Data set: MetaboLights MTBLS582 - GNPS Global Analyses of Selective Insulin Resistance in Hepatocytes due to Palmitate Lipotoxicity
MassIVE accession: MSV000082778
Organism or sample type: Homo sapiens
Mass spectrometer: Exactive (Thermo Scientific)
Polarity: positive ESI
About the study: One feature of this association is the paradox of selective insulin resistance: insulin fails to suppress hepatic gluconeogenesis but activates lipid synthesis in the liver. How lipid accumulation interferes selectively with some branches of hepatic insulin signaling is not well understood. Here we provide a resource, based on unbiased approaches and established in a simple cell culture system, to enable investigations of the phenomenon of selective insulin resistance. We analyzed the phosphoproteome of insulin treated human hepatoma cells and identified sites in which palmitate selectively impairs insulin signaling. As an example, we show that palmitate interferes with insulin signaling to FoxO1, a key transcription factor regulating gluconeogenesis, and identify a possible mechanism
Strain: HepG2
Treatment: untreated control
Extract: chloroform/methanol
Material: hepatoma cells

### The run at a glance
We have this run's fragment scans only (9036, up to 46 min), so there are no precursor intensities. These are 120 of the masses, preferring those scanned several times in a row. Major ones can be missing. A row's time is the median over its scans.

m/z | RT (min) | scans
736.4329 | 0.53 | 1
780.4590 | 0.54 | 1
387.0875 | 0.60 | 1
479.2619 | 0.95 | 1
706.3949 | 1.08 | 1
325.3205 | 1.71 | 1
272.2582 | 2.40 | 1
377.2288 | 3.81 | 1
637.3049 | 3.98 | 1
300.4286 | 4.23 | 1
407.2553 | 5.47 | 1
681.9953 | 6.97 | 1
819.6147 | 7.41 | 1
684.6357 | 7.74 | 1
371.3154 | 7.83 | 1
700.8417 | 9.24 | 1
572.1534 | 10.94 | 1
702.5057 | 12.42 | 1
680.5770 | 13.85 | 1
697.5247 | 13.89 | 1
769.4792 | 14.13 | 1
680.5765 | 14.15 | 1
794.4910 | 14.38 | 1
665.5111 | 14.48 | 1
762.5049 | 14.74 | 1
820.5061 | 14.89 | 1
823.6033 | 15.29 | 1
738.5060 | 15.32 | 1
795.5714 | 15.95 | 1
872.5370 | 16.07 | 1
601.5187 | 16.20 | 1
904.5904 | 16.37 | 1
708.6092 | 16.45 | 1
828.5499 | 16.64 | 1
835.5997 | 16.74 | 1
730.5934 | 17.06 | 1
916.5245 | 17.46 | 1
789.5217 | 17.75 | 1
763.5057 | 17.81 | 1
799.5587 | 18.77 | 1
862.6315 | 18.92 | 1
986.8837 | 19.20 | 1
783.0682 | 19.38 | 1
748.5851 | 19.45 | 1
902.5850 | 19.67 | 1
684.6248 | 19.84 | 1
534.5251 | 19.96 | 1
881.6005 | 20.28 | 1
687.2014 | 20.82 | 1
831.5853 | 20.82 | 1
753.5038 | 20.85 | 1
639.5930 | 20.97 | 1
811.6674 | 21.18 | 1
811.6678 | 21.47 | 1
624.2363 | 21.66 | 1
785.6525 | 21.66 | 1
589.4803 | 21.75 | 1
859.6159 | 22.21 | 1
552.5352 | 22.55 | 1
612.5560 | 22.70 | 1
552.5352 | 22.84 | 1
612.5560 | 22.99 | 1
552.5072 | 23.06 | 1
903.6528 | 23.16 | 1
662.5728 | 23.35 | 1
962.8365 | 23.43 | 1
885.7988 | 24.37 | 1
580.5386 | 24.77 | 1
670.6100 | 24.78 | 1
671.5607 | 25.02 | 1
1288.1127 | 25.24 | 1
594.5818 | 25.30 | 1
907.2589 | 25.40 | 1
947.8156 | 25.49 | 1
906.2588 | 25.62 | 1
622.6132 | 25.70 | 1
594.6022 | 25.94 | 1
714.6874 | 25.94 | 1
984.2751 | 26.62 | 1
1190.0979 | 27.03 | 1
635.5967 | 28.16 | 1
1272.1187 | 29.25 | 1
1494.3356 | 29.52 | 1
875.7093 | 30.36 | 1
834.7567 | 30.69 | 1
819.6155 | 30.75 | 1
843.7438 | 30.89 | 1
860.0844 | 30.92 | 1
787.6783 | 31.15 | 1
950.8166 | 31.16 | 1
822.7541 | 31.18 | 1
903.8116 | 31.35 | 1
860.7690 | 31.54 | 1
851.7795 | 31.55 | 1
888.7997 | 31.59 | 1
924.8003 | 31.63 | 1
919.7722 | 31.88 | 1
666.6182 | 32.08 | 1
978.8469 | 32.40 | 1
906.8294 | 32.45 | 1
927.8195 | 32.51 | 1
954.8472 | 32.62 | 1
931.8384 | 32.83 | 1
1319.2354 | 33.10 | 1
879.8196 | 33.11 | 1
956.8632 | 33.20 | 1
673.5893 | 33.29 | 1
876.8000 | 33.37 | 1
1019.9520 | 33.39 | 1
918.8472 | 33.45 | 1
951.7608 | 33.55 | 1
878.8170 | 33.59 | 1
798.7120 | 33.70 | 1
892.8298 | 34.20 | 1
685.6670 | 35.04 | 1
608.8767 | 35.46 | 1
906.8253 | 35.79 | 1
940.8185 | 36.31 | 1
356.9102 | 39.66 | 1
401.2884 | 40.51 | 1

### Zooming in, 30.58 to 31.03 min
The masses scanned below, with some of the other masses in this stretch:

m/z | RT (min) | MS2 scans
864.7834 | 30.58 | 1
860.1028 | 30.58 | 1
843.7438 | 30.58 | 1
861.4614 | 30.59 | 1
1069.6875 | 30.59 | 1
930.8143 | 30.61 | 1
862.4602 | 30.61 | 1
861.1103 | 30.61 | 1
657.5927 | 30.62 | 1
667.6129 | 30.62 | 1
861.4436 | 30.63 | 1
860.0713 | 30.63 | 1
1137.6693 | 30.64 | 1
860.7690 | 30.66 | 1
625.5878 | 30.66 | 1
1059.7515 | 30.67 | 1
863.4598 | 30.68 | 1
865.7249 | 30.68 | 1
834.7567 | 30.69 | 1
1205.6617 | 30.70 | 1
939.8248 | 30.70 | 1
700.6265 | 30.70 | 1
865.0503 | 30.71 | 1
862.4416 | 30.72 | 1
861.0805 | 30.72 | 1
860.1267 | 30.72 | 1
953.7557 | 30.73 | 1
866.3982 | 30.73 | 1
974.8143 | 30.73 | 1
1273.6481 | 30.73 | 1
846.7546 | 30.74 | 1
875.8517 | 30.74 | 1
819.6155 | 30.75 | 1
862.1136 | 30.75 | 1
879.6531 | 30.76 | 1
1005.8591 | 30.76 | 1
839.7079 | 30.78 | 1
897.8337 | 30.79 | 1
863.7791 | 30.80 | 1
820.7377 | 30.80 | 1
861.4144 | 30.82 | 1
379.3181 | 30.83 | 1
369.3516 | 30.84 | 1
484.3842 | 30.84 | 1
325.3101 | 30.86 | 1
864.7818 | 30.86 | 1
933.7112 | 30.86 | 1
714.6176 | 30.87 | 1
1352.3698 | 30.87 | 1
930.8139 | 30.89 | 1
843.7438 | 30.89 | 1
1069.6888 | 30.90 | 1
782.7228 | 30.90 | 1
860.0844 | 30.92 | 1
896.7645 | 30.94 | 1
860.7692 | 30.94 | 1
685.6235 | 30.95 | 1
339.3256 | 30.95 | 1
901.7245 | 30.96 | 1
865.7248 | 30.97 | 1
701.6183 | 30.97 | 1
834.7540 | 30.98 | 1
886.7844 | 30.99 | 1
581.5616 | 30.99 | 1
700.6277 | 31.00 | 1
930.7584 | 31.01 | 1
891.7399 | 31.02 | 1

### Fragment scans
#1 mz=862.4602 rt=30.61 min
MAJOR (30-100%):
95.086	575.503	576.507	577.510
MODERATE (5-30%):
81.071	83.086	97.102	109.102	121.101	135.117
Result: Fragments with one fitting formula: 135.117 C10H15+, 121.101 C9H13+, 95.086 C7H11+, 83.086 C6H11+, 81.071 C6H9+. No confident formula. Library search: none.

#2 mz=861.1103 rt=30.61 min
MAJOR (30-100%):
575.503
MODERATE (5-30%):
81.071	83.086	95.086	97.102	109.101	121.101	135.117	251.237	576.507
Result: Fragments with one fitting formula: 135.117 C10H15+, 121.101 C9H13+, 95.086 C7H11+, 83.086 C6H11+, 81.071 C6H9+. No confident formula. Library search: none.

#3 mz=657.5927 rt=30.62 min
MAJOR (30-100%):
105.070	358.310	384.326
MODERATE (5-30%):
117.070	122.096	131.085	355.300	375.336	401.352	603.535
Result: Peaks explained: 131.085 C10H11+, 117.070 C9H9+, 105.070 C8H9+. Tentative composition C42H77N2O3+.

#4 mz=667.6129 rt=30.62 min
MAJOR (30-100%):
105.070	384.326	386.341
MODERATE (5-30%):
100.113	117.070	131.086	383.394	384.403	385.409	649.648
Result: Fragments with one fitting formula: 131.086 C10H11+, 117.070 C9H9+, 105.070 C8H9+, 100.113 C6H14N+. No confident formula. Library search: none.

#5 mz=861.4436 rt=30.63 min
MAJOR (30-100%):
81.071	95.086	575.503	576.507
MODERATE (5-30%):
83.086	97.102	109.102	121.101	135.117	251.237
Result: Fragments with one fitting formula: 135.117 C10H15+, 121.101 C9H13+, 97.102 C7H13+, 95.086 C7H11+, 81.071 C6H9+. No confident formula. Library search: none.

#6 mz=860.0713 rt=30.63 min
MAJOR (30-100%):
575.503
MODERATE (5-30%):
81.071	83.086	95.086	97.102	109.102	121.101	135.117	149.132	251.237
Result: Fragments with one fitting formula: 135.117 C10H15+, 121.101 C9H13+, 95.086 C7H11+, 83.086 C6H11+, 81.071 C6H9+. No confident formula. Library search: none.

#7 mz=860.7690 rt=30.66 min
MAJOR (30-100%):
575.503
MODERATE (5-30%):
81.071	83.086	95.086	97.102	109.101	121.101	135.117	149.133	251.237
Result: [M+NH4]+ of TG 51:3, C54H98O6 (rule-based lipid annotation).

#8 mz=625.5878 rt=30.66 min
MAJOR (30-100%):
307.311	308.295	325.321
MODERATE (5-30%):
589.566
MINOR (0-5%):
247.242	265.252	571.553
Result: Composition C38H77N2O4+; not identified further.

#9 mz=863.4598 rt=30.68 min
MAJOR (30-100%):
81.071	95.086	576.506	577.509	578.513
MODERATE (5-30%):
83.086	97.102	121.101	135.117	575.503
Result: Fragments with one fitting formula: 121.101 C9H13+, 97.102 C7H13+, 95.086 C7H11+, 83.086 C6H11+, 81.071 C6H9+. No confident formula. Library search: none.

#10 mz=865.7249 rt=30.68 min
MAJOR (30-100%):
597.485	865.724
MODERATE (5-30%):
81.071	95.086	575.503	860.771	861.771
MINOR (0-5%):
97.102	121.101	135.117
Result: Comes out with scan 7, and together they fit one molecule, C54H98O6, as [M+NH4]+ there and [M+Na]+ here. That would make the ion C54H98NaO6+.

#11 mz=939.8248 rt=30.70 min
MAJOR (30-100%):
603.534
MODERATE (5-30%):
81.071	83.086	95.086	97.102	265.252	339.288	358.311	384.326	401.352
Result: Fragments with one fitting formula: 97.102 C7H13+, 95.086 C7H11+, 83.086 C6H11+, 81.071 C6H9+. No confident formula. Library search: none.

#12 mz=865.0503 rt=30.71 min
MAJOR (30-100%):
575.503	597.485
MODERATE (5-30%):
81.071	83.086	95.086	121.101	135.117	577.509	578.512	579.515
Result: Fragments with one fitting formula: 121.101 C9H13+, 95.086 C7H11+, 83.086 C6H11+, 81.071 C6H9+. No confident formula. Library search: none.

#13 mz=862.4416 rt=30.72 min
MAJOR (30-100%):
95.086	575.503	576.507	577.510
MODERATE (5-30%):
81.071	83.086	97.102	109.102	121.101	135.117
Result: Fragments with one fitting formula: 135.117 C10H15+, 121.101 C9H13+, 95.086 C7H11+, 83.086 C6H11+, 81.071 C6H9+. No confident formula. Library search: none.

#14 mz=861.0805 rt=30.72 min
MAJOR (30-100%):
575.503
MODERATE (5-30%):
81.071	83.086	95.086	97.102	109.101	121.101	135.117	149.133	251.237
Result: Fragments with one fitting formula: 135.117 C10H15+, 121.101 C9H13+, 95.086 C7H11+, 83.086 C6H11+, 81.071 C6H9+. No confident formula. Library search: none.

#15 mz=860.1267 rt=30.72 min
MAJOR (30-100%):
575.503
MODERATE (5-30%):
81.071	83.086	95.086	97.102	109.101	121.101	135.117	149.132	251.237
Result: Fragments with one fitting formula: 121.101 C9H13+, 97.102 C7H13+, 95.086 C7H11+, 83.086 C6H11+, 81.071 C6H9+. No confident formula. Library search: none.

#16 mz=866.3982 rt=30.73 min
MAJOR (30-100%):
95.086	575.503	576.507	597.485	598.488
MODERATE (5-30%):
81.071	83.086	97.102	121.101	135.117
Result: Fragments with one fitting formula: 121.101 C9H13+, 97.102 C7H13+, 95.086 C7H11+, 83.086 C6H11+, 81.071 C6H9+. No confident formula. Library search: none.

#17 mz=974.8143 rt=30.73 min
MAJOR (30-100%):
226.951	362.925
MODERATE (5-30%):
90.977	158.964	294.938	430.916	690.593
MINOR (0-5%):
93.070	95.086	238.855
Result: Reads as salt cluster ion.

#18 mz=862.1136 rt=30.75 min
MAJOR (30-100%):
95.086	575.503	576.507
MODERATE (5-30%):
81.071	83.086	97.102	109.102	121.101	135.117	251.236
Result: Fragments with one fitting formula: 135.117 C10H15+, 121.101 C9H13+, 95.086 C7H11+, 83.086 C6H11+, 81.071 C6H9+. No confident formula. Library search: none.

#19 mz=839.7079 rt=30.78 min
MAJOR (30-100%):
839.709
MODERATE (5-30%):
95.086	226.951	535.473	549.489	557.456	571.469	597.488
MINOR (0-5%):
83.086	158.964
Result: Tentative composition C52H96NaO6+. This ion alone may not settle the call.

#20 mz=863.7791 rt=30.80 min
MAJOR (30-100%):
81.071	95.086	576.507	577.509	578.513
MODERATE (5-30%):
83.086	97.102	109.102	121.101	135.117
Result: Tentative composition C53H103N2O6+. This ion alone may not settle the call.

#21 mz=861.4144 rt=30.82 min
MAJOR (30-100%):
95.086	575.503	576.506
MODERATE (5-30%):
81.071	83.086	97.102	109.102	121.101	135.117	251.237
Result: Fragments with one fitting formula: 121.101 C9H13+, 97.102 C7H13+, 95.086 C7H11+, 83.086 C6H11+, 81.071 C6H9+. No confident formula. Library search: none.

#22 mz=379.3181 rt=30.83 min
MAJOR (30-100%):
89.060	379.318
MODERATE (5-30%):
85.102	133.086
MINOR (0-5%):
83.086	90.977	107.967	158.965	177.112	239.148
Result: Tentative composition C22H44NaO3+.

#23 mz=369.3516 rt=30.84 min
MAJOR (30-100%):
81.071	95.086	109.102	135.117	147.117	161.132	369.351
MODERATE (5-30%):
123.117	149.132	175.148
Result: Peaks explained: 161.132 C12H17+, 147.117 C11H15+, 135.117 C10H15+, 109.102 C8H13+, 95.086 C7H11+, 81.071 C6H9+. Tentatively Cholesterol, CC(C)CCCC(C)C1CCC2C3CC=C4CC(O)CCC4(C)C3CCC12C or a related isomer (C27H46O, [M+H-H2O]+).
Possible structures for C27H46O [M+H-H2O]+ (probability):
  30% Cholesterol, CC(C)CCCC(C)C1CCC2C3CC=C4CC(O)CCC4(C)C3CCC12C
  70% something else

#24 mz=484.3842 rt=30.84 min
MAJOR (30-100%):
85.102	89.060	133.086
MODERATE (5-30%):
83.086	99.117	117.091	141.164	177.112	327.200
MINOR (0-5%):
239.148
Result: Tentatively CCCCCCCCCCOCCOCCOCCOCCOCCOCCOCCO or a related isomer (C24H50O8, [M+NH4]+). Class: Organooxygen compounds.

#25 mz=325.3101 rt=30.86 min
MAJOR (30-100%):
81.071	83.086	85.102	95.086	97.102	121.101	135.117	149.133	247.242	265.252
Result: Fragments with one fitting formula: 121.101 C9H13+, 97.102 C7H13+, 95.086 C7H11+, 83.086 C6H11+, 81.071 C6H9+. No confident formula. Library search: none.

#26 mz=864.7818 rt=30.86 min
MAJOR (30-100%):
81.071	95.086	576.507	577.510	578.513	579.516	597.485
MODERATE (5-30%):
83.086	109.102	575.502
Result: Fragments with one fitting formula: 109.102 C8H13+, 95.086 C7H11+, 83.086 C6H11+, 81.071 C6H9+. No confident formula. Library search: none.

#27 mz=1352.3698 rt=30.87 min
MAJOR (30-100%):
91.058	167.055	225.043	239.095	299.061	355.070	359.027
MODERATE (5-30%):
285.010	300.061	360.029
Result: Reads as siloxane background ion.

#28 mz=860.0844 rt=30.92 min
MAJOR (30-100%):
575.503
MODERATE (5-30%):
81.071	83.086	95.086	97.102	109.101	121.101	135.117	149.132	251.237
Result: Fragments with one fitting formula: 121.101 C9H13+, 97.102 C7H13+, 95.086 C7H11+, 83.086 C6H11+, 81.071 C6H9+. No confident formula. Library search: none.

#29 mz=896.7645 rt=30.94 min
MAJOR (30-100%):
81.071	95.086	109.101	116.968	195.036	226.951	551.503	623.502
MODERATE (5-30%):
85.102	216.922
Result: Fragments with one fitting formula: 109.101 C8H13+, 95.086 C7H11+, 85.102 C6H13+, 81.071 C6H9+. No confident formula. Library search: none.

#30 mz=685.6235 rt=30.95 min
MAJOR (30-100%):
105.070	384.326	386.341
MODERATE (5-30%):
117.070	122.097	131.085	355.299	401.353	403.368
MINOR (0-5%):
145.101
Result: Tentative composition C44H81N2O3+.

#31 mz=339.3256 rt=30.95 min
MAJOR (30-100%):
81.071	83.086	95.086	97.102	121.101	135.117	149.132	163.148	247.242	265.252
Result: Assigned product ions: 149.132 C11H17+, 135.117 C10H15+, 121.101 C9H13+, 97.102 C7H13+, 95.086 C7H11+, 83.086 C6H11+. Composition C22H43O2+; not identified further.

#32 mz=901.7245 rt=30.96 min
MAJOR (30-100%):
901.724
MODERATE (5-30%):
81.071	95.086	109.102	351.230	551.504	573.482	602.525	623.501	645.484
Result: Composition C57H98NaO6+; not identified further.

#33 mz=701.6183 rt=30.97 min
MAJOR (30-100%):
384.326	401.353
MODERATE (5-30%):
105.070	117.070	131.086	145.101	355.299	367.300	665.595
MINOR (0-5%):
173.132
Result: Assigned ions: 131.086 C10H11+, 117.070 C9H9+, 105.070 C8H9+. Tentative composition C44H81N2O4+.
Possible structures for C44H80N2O4 [M+H]+ (probability):
  42% CCCCCCC(O)CCCCCCCCCCC(=O)NCc1cccc(CNC(=O)CCCCCCCCCCC(O)CCCCCC)c1
  58% something else

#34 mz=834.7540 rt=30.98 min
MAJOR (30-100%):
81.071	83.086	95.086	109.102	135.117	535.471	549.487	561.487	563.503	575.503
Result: triacylglycerol; TG 49:2; C52H96O6; [M+NH4]+.

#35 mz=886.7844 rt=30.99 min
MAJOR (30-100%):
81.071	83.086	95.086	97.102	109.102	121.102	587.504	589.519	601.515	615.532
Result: Tentative composition C56H104NO6+.

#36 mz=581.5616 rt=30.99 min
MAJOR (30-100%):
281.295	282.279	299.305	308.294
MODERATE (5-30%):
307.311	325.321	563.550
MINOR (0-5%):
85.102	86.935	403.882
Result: C36H73N2O3+; most likely C36H72N2O3 as [M+H]+. No structure assigned.

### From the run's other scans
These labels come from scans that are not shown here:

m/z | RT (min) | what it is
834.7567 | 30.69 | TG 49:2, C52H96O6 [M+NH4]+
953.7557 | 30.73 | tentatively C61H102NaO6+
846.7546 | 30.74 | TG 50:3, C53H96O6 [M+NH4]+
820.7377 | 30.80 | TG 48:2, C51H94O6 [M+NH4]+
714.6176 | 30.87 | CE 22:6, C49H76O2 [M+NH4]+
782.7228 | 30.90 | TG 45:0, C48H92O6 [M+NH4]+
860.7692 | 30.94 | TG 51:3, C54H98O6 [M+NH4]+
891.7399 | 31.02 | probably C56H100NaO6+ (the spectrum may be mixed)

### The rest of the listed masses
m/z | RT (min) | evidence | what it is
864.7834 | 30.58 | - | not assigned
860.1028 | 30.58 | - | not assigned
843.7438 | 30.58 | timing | probably [M+H]+ of the molecule that gives 860.7690 (TG 51:3)
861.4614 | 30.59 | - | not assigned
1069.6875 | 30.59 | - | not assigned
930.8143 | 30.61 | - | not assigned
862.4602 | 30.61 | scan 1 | not assigned
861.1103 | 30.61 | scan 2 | not assigned
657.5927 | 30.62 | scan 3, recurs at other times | tentatively C42H77N2O3+ (perhaps background, or a peak's tail)
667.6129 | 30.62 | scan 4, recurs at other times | not assigned (perhaps background, or a peak's tail)
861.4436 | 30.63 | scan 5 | not assigned
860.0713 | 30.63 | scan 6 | not assigned
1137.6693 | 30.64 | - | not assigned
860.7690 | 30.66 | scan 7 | TG 51:3, C54H98O6 [M+NH4]+
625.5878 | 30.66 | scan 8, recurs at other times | probably C38H77N2O4+ (perhaps background, or a peak's tail)
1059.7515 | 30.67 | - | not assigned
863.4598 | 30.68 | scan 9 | not assigned
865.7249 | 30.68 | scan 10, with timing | probably [M+Na]+ of the molecule that gives 860.7690 (TG 51:3)
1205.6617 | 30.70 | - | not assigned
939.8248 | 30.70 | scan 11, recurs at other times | not assigned (perhaps background, or a peak's tail)
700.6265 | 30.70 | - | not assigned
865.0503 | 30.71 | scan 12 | not assigned
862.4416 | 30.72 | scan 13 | not assigned
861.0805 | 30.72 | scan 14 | not assigned
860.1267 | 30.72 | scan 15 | not assigned
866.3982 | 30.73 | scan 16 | not assigned
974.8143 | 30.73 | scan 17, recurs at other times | probably a salt cluster ion (perhaps background, or a peak's tail)
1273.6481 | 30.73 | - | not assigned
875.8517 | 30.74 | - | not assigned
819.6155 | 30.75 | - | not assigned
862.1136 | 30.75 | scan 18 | not assigned
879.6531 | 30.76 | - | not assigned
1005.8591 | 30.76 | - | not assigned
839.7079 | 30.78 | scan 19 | tentatively C52H96NaO6+
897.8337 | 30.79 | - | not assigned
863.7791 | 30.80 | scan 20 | tentatively C53H103N2O6+
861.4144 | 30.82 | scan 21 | not assigned
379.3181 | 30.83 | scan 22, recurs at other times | tentatively C22H44NaO3+ (perhaps background, or a peak's tail)
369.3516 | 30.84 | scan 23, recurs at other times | tentatively Cholesterol or an isomer, C27H46O [M+H-H2O]+ (perhaps background, or a peak's tail)
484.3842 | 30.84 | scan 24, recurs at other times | tentatively CCCCCCCCCCOCCOCCOCCOCCOCCOCCOCCO or an isomer, C24H50O8 [M+NH4]+, usually a lab contaminant (perhaps background, or a peak's tail)
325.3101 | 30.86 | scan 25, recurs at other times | not assigned (perhaps background, or a peak's tail)
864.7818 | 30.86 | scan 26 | not assigned
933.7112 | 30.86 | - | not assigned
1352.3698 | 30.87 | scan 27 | probably a siloxane background ion
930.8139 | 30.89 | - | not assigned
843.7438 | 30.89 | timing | probably [M+H]+ of the molecule that gives 860.7692 (TG 51:3)
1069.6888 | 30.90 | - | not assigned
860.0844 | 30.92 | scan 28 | not assigned
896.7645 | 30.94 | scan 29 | not assigned
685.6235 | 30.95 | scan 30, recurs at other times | tentatively C44H81N2O3+ (perhaps background, or a peak's tail)
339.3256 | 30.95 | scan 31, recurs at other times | C22H43O2+ (perhaps background, or a peak's tail)
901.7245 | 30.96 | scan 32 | C57H98NaO6+
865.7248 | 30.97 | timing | probably [M+Na]+ of the molecule that gives 860.7692 (TG 51:3)
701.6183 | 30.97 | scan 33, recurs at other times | tentatively C44H81N2O4+ (perhaps background, or a peak's tail)
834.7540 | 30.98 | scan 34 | TG 49:2, C52H96O6 [M+NH4]+
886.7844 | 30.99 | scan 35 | tentatively C56H104NO6+
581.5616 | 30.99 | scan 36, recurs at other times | probably C36H72N2O3 [M+H]+ (perhaps background, or a peak's tail)
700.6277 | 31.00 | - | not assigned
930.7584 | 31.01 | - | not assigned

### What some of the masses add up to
- At 30.66 min, 3 masses probably come from one molecule, TG 51:3 (C54H98O6): 860.7690 [M+NH4]+, 843.7438 [M+H]+ and 865.7249 [M+Na]+.
- At 30.94 min, 3 masses probably come from one molecule, TG 51:3 (C54H98O6): 860.7692 [M+NH4]+, 843.7438 [M+H]+ and 865.7248 [M+Na]+.